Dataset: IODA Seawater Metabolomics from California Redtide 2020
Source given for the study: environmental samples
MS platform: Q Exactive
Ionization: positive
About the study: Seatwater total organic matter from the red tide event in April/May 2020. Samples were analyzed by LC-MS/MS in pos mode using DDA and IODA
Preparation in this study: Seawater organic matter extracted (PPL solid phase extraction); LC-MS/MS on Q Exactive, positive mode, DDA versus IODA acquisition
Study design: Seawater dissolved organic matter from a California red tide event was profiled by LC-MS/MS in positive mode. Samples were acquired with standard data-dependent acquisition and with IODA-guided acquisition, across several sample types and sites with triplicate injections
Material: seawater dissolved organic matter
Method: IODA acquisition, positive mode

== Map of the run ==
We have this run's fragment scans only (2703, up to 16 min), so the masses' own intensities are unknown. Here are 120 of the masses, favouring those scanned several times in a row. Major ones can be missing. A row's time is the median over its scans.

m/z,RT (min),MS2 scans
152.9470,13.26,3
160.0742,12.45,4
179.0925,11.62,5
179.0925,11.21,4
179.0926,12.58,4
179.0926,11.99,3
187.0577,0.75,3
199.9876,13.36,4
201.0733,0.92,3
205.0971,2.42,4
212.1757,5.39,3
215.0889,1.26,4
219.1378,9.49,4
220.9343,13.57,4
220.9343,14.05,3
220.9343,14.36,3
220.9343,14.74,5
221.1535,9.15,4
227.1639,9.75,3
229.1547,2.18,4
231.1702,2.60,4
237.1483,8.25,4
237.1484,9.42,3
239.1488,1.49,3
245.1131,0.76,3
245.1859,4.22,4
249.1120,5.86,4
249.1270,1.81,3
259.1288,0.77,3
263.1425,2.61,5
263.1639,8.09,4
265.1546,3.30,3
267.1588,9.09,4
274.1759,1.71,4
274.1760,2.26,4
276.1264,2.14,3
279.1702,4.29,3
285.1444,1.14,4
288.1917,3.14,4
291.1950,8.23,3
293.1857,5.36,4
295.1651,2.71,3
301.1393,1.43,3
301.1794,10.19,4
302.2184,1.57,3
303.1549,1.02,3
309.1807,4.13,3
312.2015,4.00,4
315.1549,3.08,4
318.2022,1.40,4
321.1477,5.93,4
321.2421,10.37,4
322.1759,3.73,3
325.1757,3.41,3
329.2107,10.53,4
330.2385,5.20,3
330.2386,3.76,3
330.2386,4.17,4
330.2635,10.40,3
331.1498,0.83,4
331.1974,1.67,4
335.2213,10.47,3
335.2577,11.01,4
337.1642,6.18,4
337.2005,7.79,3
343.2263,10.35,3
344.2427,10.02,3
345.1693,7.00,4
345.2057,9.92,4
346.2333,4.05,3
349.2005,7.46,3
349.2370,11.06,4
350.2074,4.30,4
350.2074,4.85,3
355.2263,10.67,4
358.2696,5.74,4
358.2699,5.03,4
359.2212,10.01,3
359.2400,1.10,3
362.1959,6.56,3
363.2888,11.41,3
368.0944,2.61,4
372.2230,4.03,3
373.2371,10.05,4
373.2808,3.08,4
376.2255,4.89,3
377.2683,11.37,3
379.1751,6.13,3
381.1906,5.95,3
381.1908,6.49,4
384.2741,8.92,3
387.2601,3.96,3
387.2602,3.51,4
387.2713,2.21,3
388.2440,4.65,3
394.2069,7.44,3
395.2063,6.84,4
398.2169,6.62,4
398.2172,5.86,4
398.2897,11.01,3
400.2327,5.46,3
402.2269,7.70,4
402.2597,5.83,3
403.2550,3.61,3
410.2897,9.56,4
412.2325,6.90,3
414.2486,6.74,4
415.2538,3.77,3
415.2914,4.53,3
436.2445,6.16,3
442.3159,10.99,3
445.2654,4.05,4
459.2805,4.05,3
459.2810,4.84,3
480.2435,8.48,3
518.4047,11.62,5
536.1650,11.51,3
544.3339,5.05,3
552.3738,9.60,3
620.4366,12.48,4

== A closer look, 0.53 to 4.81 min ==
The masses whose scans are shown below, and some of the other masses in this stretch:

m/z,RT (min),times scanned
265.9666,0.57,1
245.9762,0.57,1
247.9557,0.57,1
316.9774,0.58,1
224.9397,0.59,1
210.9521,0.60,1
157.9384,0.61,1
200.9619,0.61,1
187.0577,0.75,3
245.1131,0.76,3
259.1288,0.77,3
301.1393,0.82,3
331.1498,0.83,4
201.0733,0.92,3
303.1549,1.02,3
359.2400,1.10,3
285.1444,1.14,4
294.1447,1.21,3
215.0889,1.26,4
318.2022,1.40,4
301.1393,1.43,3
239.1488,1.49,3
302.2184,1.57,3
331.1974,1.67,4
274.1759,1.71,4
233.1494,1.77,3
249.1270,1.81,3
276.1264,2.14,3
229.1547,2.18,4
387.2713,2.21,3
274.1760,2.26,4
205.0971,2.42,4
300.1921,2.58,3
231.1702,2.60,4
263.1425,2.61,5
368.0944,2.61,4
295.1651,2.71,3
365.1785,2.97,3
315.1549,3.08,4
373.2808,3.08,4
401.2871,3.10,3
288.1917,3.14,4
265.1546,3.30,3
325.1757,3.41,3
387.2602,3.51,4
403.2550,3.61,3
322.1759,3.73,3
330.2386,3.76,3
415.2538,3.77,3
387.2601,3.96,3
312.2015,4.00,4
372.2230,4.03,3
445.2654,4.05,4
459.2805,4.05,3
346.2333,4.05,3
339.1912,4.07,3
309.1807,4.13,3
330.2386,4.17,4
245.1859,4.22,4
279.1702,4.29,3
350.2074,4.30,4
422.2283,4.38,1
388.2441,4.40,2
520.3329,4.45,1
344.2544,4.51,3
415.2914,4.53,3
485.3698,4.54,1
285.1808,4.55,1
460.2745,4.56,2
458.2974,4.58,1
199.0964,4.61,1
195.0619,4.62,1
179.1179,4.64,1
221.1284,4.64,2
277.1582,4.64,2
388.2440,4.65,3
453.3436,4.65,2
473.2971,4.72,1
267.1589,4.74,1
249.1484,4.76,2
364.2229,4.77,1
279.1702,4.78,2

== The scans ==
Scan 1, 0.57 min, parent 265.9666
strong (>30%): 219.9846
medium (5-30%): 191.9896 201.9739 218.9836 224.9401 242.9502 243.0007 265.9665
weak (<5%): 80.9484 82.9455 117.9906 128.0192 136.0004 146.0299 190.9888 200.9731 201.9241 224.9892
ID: Reads as inorganic or metal-containing ion.

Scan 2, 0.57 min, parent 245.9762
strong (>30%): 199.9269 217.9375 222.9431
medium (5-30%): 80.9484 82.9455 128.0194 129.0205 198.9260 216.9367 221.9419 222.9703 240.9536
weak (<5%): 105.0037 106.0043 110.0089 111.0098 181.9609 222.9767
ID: Reads as inorganic or metal-containing ion.

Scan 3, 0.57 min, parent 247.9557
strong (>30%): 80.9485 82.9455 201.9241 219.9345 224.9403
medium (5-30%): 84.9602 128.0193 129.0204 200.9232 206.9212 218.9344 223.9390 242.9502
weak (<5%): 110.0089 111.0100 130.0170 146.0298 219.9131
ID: Reads as inorganic or metal-containing ion.

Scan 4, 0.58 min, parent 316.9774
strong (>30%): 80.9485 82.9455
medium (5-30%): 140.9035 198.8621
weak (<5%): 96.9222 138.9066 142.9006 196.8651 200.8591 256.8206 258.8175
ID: Reads as inorganic or metal-containing ion.

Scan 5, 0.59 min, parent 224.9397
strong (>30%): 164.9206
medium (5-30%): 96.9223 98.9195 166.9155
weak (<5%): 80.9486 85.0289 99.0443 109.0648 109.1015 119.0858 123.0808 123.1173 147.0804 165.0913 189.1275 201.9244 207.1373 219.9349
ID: Reads as inorganic or metal-containing ion.

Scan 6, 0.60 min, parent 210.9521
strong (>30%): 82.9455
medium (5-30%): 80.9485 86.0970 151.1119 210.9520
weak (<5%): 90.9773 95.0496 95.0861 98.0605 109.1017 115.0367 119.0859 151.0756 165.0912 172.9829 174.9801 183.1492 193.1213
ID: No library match. No confident formula.

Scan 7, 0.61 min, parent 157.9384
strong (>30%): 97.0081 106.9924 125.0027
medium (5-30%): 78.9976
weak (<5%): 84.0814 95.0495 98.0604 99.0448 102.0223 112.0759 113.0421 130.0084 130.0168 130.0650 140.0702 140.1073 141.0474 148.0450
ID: Reads as inorganic or metal-containing ion. This scan alone may not settle the call.

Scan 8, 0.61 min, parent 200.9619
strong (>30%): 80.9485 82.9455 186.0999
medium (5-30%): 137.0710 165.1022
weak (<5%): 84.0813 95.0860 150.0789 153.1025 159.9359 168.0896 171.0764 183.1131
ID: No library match. No confident formula.

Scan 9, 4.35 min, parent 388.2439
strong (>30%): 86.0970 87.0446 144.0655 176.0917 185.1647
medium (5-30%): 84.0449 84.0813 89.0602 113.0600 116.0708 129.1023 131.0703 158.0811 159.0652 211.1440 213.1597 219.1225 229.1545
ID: Ion C18H34N3O6+, likely [M+H]+ of C18H33N3O6; structure open. Class: Polypeptides.
Fragment ions:
- 84.0449 C4H6NO+
- 84.0813 C5H10N+
- 86.0970 C5H12N+
- 87.0446 C4H7O2+
- 89.0602 C4H9O2+
- 113.0600 C6H9O2+
- 116.0708 C5H10NO2+
- 129.1023 C6H13N2O+
- 131.0703 C6H11O3+
- 144.0655 C6H10NO3+
- 158.0811 C7H12NO3+
- 159.0652 C7H11O4+
- 176.0917 C7H14NO4+
- 185.1647 C10H21N2O+
- 211.1440 C11H19N2O2+ loss of C7H15NO4
- 213.1597 C11H21N2O2+ loss of C7H13NO4
- 219.1225 C10H19O5+ loss of C8H15N3O
- 229.1545 C11H21N2O3+ loss of C7H13NO3

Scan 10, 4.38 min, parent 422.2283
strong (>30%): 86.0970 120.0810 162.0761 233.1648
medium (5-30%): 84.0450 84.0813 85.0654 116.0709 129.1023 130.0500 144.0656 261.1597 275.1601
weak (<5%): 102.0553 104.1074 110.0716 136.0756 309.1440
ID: Ion C21H32N3O6+, likely [M+H]+ of C21H31N3O6; structure open.
Fragment ions:
- 84.0450 C4H6NO+
- 84.0813 C5H10N+
- 85.0654 C5H9O+
- 86.0970 C5H12N+
- 116.0709 C5H10NO2+
- 120.0810 C8H10N+
- 129.1023 C6H13N2O+
- 130.0500 C5H8NO3+
- 144.0656 C6H10NO3+
- 162.0761 C6H12NO4+
- 233.1648 C14H21N2O+ loss of C7H11NO5
- 261.1597 C15H21N2O2+ loss of C6H11NO4
- 275.1601 C12H23N2O5+ loss of C9H9NO
- 309.1440 C15H21N2O5+ loss of C6H11NO

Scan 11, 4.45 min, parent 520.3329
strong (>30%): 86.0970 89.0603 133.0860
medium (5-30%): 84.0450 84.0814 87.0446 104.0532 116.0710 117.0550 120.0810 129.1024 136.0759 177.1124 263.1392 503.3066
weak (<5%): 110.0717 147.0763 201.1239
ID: Ion formula C22H50NO12+; adduct and structure open. Class: Organooxygen compounds.
Fragment ions:
- 87.0446 C4H7O2+
- 89.0603 C4H9O2+
- 117.0550 C5H9O3+
- 177.1124 C8H17O4+
- 503.3066 C22H47O12+ loss of NH3

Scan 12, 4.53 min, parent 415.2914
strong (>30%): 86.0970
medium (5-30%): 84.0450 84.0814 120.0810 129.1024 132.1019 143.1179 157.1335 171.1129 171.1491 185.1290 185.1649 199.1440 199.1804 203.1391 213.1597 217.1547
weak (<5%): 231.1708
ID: Ion C20H39N4O5+, likely [M+H]+ of C20H38N4O5; structure open.
Fragment ions:
- 84.0450 C4H6NO+
- 84.0814 C5H10N+
- 86.0970 C5H12N+
- 120.0810 C8H10N+
- 129.1024 C6H13N2O+
- 132.1019 C6H14NO2+
- 143.1179 C7H15N2O+
- 157.1335 C8H17N2O+
- 171.1129 C8H15N2O2+
- 171.1491 C9H19N2O+
- 185.1290 C9H17N2O2+
- 185.1649 C10H21N2O+
- 199.1440 C10H19N2O2+
- 199.1804 C11H23N2O+
- 203.1391 C9H19N2O3+
- 213.1597 C11H21N2O2+
- 217.1547 C10H21N2O3+ loss of C10H18N2O2
- 231.1708 C11H23N2O3+ loss of C9H16N2O2

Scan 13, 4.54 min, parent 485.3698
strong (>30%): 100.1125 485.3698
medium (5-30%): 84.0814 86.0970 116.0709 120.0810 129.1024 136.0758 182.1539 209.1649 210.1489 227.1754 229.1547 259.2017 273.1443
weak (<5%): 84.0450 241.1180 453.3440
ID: Ion C25H49N4O5+, likely [M+H]+ of C25H48N4O5; structure open.
Fragment ions:
- 84.0450 C4H6NO+
- 84.0814 C5H10N+
- 86.0970 C5H12N+
- 100.1125 C6H14N+
- 116.0709 C5H10NO2+
- 120.0810 C8H10N+
- 129.1024 C6H13N2O+
- 136.0758 C8H10NO+
- 182.1539 C11H20NO+
- 209.1649 C12H21N2O+
- 210.1489 C12H20NO2+
- 227.1754 C12H23N2O2+
- 229.1547 C11H21N2O3+
- 241.1180 C11H17N2O4+
- 259.2017 C13H27N2O3+
- 273.1443 C12H21N2O5+
- 453.3440 C24H45N4O4+ loss of CH4O
- 485.3698 C25H49N4O5+ (precursor)

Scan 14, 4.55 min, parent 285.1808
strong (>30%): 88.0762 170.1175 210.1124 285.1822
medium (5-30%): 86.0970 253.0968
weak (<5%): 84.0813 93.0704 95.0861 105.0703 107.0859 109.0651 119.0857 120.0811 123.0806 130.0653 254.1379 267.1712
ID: Ion formula probably C14H25N2O4+.
Fragment ions:
- 84.0813 C5H10N+
- 86.0970 C5H12N+ loss of C9H13NO4
- 88.0762 C4H10NO+ loss of C10H15NO3
- 170.1175 C9H16NO2+ loss of C5H9NO2
- 210.1124 C11H16NO3+ loss of C3H9NO
- 254.1379 C13H20NO4+ loss of CH5N
- 267.1712 C14H23N2O3+ loss of H2O
- 285.1822 C14H25N2O4+ (precursor)

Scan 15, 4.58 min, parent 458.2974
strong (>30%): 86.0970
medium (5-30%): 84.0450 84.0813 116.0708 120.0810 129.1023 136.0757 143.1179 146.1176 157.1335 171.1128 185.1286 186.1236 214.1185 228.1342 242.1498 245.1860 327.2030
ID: Ion C21H40N5O6+, likely [M+H]+ of C21H39N5O6; structure open.
Fragment ions:
- 84.0450 C4H6NO+
- 84.0813 C5H10N+
- 86.0970 C5H12N+
- 116.0708 C5H10NO2+
- 120.0810 C8H10N+
- 129.1023 C6H13N2O+
- 136.0757 C8H10NO+
- 143.1179 C7H15N2O+
- 146.1176 C7H16NO2+
- 157.1335 C8H17N2O+
- 171.1128 C8H15N2O2+
- 185.1286 C9H17N2O2+
- 186.1236 C8H16N3O2+
- 214.1185 C9H16N3O3+
- 228.1342 C10H18N3O3+
- 242.1498 C11H20N3O3+
- 245.1860 C12H25N2O3+
- 327.2030 C15H27N4O4+ loss of C6H13NO2

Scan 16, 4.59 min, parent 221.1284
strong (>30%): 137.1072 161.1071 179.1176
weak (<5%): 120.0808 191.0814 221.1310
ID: Ion C12H17N2O2+, likely [M+H]+ of C12H16N2O2; structure open. Class: Benzene and substituted derivatives.
Fragment ions:
- 137.1072 C8H13N2+ loss of C4H4O2
- 161.1071 C10H13N2+ loss of C2H4O2
- 179.1176 C10H15N2O+ loss of C2H2O
- 221.1310 C12H17N2O2+ (precursor)

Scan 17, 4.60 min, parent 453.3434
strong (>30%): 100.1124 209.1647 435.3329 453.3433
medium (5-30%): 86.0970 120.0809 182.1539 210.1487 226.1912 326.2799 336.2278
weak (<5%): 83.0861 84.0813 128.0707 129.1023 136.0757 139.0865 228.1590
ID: Ion formula C24H45N4O4+; adduct and structure open. Class: Lactams.
Fragment ions:
- 83.0861 C6H11+
- 84.0813 C5H10N+
- 86.0970 C5H12N+
- 100.1124 C6H14N+
- 120.0809 C8H10N+
- 128.0707 C6H10NO2+
- 129.1023 C6H13N2O+
- 136.0757 C8H10NO+
- 139.0865 C7H11N2O+
- 182.1539 C11H20NO+
- 209.1647 C12H21N2O+
- 210.1487 C12H20NO2+
- 226.1912 C12H24N3O+
- 228.1590 C12H22NO3+
- 326.2799 C18H36N3O2+ loss of C6H9NO2
- 336.2278 C18H30N3O3+ loss of C6H15NO
- 435.3329 C24H43N4O3+ loss of H2O
- 453.3433 C24H45N4O4+ (precursor)

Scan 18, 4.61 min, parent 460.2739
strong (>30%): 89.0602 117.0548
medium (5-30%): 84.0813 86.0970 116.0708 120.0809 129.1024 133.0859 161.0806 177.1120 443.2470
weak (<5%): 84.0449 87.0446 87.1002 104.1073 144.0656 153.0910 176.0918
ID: Ion formula C19H42NO11+; adduct and structure open. Class: Carboxylic acids and derivatives.
Fragment ions:
- 87.0446 C4H7O2+
- 89.0602 C4H9O2+
- 117.0548 C5H9O3+
- 153.0910 C9H13O2+
- 161.0806 C7H13O4+
- 177.1120 C8H17O4+

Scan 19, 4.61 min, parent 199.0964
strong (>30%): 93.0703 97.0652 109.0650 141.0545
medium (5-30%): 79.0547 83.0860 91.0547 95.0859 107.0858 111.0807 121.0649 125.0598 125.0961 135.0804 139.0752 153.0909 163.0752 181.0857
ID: Ion formula C10H15O4+; adduct and structure open.
Fragment ions:
- 79.0547 C6H7+ loss of C4H8O4
- 83.0860 C6H11+ loss of C4H4O4
- 91.0547 C7H7+ loss of C3H8O4
- 93.0703 C7H9+ loss of C3H6O4
- 95.0859 C7H11+ loss of C3H4O4
- 97.0652 C6H9O+ loss of C4H6O3
- 107.0858 C8H11+ loss of C2H4O4
- 109.0650 C7H9O+ loss of C3H6O3
- 111.0807 C7H11O+ loss of C3H4O3
- 121.0649 C8H9O+ loss of C2H6O3
- 125.0598 C7H9O2+ loss of C3H6O2
- 125.0961 C8H13O+ loss of C2H2O3
- 139.0752 C8H11O2+ loss of C2H4O2
- 141.0545 C7H9O3+ loss of C3H6O
- 153.0909 C9H13O2+ loss of CH2O2
- 163.0752 C10H11O2+ loss of 2 H2O
- 181.0857 C10H13O3+ loss of H2O

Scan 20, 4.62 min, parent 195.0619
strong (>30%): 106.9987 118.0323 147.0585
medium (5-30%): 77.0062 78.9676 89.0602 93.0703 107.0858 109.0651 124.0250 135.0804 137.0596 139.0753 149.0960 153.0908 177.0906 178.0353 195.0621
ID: Ion C6H15N2OS2+, likely [M+H]+ of C6H14N2OS2; structure open. Class: Carboxylic acids and derivatives.
Fragment ions:
- 77.0062 C2H5OS+ loss of C4H10N2S
- 78.9676 CH3S2+ loss of C5H12N2O
- 106.9987 C3H7S2+ loss of C3H8N2O
- 118.0323 C4H8NOS+ loss of C2H7NS
- 124.0250 C3H10NS2+ loss of C3H5NO
- 147.0585 C5H11N2OS+ loss of CH4S
- 178.0353 C6H12NOS2+ loss of NH3
- 195.0621 C6H15N2OS2+ (precursor)
Possible structures for C6H14N2OS2 [M+H]+ (probability):
- 21% CSSCCNC(=O)CCN (in silico)
- 79% none of these

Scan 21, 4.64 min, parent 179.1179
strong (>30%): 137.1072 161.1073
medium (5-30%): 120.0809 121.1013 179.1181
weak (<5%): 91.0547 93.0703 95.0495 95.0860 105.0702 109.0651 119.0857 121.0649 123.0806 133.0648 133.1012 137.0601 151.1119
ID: Ion formula C10H15N2O+; adduct and structure open. Class: Benzene and substituted derivatives.
Fragment ions:
- 105.0702 C8H9+ loss of C2H6N2O
- 119.0857 C9H11+ loss of CH4N2O
- 120.0809 C8H10N+ loss of C2H5NO
- 137.1072 C8H13N2+ loss of C2H2O
- 161.1073 C10H13N2+ loss of H2O
- 179.1181 C10H15N2O+ (precursor)

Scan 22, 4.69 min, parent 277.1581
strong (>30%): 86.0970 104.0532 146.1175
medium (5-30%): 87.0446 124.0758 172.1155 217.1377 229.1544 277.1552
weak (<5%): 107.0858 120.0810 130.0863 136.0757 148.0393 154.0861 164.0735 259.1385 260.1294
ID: Ion C12H25N2O3S+, likely [M+H]+ of C12H24N2O3S; structure open. Class: Carboxylic acids and derivatives.
Fragment ions:
- 86.0970 C5H12N+ loss of C7H13NO3S
- 87.0446 C4H7O2+ loss of C8H18N2OS
- 104.0532 C4H10NS+ loss of C8H15NO3
- 120.0810 C8H10N+
- 124.0758 C7H10NO+
- 130.0863 C6H12NO2+ loss of C6H13NOS
- 146.1175 C7H16NO2+ loss of C5H9NOS
- 172.1155 C9H18NS+ loss of C3H7NO3
- 217.1377 C10H21N2OS+ loss of C2H4O2
- 229.1544 C11H21N2O3+ loss of CH4S
- 277.1552 C12H25N2O3S+ (precursor)

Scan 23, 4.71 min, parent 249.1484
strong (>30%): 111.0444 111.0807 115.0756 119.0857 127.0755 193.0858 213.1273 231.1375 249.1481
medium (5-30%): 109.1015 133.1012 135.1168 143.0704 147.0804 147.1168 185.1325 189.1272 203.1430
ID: Ion formula C15H21O3+; adduct and structure open.
Fragment ions:
- 109.1015 C8H13+ loss of C7H8O3
- 111.0444 C6H7O2+ loss of C9H14O
- 111.0807 C7H11O+ loss of C8H10O2
- 115.0756 C6H11O2+ loss of C9H10O
- 119.0857 C9H11+ loss of C6H10O3
- 127.0755 C7H11O2+ loss of C8H10O
- 135.1168 C10H15+ loss of C5H6O3
- 143.0704 C7H11O3+ loss of C8H10
- 147.0804 C10H11O+ loss of C5H10O2
- 147.1168 C11H15+ loss of C4H6O3
- 185.1325 C14H17+ loss of CH2O2 + H2O
- 189.1272 C13H17O+ loss of C2H4O2
- 193.0858 C11H13O3+ loss of C4H8
- 203.1430 C14H19O+ loss of CH2O2
- 213.1273 C15H17O+ loss of 2 H2O
- 231.1375 C15H19O2+ loss of H2O
- 249.1481 C15H21O3+ (precursor)

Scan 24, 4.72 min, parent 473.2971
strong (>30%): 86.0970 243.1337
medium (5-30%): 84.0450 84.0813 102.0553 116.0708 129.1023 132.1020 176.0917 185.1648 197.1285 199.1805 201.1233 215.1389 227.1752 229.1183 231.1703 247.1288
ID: Ion C22H41N4O7+, likely [M+H]+ of C22H40N4O7; structure open.
Fragment ions:
- 84.0450 C4H6NO+
- 84.0813 C5H10N+
- 86.0970 C5H12N+
- 102.0553 C4H8NO2+
- 116.0708 C5H10NO2+
- 129.1023 C6H13N2O+
- 132.1020 C6H14NO2+
- 176.0917 C7H14NO4+
- 185.1648 C10H21N2O+
- 197.1285 C10H17N2O2+
- 199.1805 C11H23N2O+
- 201.1233 C9H17N2O3+
- 215.1389 C10H19N2O3+
- 227.1752 C12H23N2O2+
- 229.1183 C10H17N2O4+
- 231.1703 C11H23N2O3+
- 243.1337 C11H19N2O4+
- 247.1288 C10H19N2O5+

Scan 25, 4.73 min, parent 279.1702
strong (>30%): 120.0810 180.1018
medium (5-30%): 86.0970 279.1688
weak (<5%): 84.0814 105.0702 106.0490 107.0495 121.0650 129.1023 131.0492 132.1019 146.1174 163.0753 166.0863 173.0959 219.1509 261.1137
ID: Ion C15H23N2O3+, likely [M+H]+ of C15H22N2O3; structure open. Class: Carboxylic acids and derivatives.
Fragment ions:
- 86.0970 C5H12N+ loss of C10H11NO3
- 120.0810 C8H10N+ loss of C7H13NO3
- 180.1018 C10H14NO2+ loss of C5H9NO
- 279.1688 C15H23N2O3+ (precursor)
Possible structures for C15H22N2O3 [M+H]+ (probability):
- 19% COC(=O)C(Cc1ccccc1)NC(=O)C(N)C(C)C
- 81% none of these

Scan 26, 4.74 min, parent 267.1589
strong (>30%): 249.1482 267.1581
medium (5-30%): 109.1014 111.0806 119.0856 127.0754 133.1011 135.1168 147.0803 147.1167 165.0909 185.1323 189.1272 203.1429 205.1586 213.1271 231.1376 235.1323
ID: Ion formula C15H23O4+; adduct and structure open. Class: Prenol lipids.
Fragment ions:
- 109.1014 C8H13+ loss of C7H10O4
- 111.0806 C7H11O+ loss of C8H12O3
- 119.0856 C9H11+ loss of C6H12O4
- 127.0754 C7H11O2+ loss of C8H12O2
- 135.1168 C10H15+ loss of C5H8O4
- 147.0803 C10H11O+ loss of C5H12O3
- 147.1167 C11H15+ loss of C4H8O4
- 165.0909 C10H13O2+ loss of C5H10O2
- 185.1323 C14H17+
- 189.1272 C13H17O+ loss of C2H6O3
- 203.1429 C14H19O+ loss of CH2O2 + H2O
- 205.1586 C14H21O+ loss of CH2O3
- 213.1271 C15H17O+ loss of 3 H2O
- 231.1376 C15H19O2+ loss of 2 H2O
- 235.1323 C14H19O3+ loss of CH4O
- 249.1482 C15H21O3+ loss of H2O
- 267.1581 C15H23O4+ (precursor)

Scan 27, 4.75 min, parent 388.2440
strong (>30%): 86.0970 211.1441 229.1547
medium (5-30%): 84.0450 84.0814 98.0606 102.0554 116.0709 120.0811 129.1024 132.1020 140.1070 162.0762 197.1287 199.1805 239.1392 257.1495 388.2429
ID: Ion C18H34N3O6+, likely [M+H]+ of C18H33N3O6; structure open.
Fragment ions:
- 84.0450 C4H6NO+
- 84.0814 C5H10N+
- 86.0970 C5H12N+
- 98.0606 C5H8NO+
- 102.0554 C4H8NO2+
- 116.0709 C5H10NO2+
- 120.0811 C8H10N+
- 129.1024 C6H13N2O+
- 132.1020 C6H14NO2+
- 140.1070 C8H14NO+
- 162.0762 C6H12NO4+
- 197.1287 C10H17N2O2+ loss of C8H17NO4
- 199.1805 C11H23N2O+ loss of C7H11NO5
- 211.1441 C11H19N2O2+ loss of C7H15NO4
- 229.1547 C11H21N2O3+ loss of C7H13NO3
- 239.1392 C12H19N2O3+ loss of C6H15NO3
- 257.1495 C12H21N2O4+ loss of C6H13NO2
- 388.2429 C18H34N3O6+ (precursor)

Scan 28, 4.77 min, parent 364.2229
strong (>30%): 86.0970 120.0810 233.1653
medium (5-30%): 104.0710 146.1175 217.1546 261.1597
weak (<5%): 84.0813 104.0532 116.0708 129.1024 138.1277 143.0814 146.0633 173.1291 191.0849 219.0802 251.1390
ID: Ion C19H30N3O4+, likely [M+H]+ of C19H29N3O4; structure open.
Fragment ions:
- 86.0970 C5H12N+
- 104.0710 C4H10NO2+
- 120.0810 C8H10N+
- 146.1175 C7H16NO2+
- 191.0849 C15H11+
- 217.1546 C10H21N2O3+ loss of C9H9NO
- 233.1653 C14H21N2O+ loss of C5H9NO3
- 261.1597 C15H21N2O2+ loss of C4H9NO2

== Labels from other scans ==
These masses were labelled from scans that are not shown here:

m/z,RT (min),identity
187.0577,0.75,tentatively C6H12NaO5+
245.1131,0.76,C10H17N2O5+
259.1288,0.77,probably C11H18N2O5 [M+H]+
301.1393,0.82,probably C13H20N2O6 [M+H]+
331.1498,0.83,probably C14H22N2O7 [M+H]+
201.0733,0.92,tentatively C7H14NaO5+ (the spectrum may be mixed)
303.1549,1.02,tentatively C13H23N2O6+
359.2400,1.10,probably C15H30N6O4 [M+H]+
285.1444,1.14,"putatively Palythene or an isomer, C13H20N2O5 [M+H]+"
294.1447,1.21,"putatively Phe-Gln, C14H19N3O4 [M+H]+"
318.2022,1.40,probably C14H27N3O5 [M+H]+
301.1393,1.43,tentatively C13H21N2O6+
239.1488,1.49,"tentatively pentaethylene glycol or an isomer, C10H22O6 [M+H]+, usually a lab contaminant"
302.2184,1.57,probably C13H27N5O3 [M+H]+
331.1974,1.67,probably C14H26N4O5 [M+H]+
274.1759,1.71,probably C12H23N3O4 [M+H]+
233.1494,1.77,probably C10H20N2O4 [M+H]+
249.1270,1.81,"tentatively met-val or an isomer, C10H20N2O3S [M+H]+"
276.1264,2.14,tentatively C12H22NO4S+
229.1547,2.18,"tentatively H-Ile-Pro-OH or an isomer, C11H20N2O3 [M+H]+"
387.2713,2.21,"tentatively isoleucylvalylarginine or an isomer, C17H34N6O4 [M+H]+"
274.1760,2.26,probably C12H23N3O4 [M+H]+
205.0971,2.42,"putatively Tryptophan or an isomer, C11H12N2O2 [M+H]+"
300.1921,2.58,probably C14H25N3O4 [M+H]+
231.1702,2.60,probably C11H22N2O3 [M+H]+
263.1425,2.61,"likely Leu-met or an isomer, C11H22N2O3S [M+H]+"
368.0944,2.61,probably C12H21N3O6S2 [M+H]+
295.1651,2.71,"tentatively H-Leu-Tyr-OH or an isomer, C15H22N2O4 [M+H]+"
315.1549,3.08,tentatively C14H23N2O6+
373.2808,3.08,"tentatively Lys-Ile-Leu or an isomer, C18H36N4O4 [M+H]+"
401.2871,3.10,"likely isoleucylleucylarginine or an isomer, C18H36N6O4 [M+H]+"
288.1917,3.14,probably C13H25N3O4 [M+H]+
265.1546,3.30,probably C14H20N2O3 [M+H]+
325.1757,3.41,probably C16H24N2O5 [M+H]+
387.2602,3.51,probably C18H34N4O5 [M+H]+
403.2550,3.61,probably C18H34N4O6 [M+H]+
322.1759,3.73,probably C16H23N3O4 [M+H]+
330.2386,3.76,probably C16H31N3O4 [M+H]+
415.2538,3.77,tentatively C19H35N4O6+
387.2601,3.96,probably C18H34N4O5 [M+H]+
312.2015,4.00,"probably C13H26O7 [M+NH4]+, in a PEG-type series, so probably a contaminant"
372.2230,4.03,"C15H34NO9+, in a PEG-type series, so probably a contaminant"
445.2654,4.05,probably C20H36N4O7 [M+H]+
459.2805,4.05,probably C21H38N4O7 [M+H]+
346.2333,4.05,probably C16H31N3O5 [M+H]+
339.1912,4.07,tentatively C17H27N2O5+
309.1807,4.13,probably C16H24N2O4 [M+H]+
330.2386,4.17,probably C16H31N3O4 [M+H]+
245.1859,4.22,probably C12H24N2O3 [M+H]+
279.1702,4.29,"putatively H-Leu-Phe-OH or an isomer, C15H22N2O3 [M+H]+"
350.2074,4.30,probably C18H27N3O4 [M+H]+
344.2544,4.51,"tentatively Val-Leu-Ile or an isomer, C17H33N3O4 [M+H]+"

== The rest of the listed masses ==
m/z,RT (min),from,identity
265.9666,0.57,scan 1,probably an inorganic or metal-containing ion
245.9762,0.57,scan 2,probably an inorganic or metal-containing ion
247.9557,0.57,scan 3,probably an inorganic or metal-containing ion
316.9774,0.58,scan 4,probably an inorganic or metal-containing ion
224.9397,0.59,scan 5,probably an inorganic or metal-containing ion
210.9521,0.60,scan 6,unassigned
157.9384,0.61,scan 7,probably an inorganic or metal-containing ion
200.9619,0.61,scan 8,unassigned
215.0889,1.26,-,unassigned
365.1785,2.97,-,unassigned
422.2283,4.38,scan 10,probably C21H31N3O6 [M+H]+
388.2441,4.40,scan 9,probably C18H33N3O6 [M+H]+
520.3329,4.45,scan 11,"C22H50NO12+, in a PEG-type series, so probably a contaminant"
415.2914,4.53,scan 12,probably C20H38N4O5 [M+H]+
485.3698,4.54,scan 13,probably C25H48N4O5 [M+H]+
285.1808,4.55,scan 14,tentatively C14H25N2O4+
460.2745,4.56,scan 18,"C19H42NO11+, in a PEG-type series, so probably a contaminant"
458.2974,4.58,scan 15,probably C21H39N5O6 [M+H]+
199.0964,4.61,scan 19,C10H15O4+
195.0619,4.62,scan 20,probably C6H14N2OS2 [M+H]+
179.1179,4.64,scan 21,C10H15N2O+
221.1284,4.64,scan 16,probably C12H16N2O2 [M+H]+
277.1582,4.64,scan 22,probably C12H24N2O3S [M+H]+
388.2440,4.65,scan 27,probably C18H33N3O6 [M+H]+
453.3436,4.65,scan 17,C24H45N4O4+
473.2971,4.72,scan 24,probably C22H40N4O7 [M+H]+
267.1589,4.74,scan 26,C15H23O4+
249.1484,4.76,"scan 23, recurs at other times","C15H21O3+ (perhaps background, or a peak's tail)"
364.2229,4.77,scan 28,probably C19H29N3O4 [M+H]+
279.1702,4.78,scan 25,probably C15H22N2O3 [M+H]+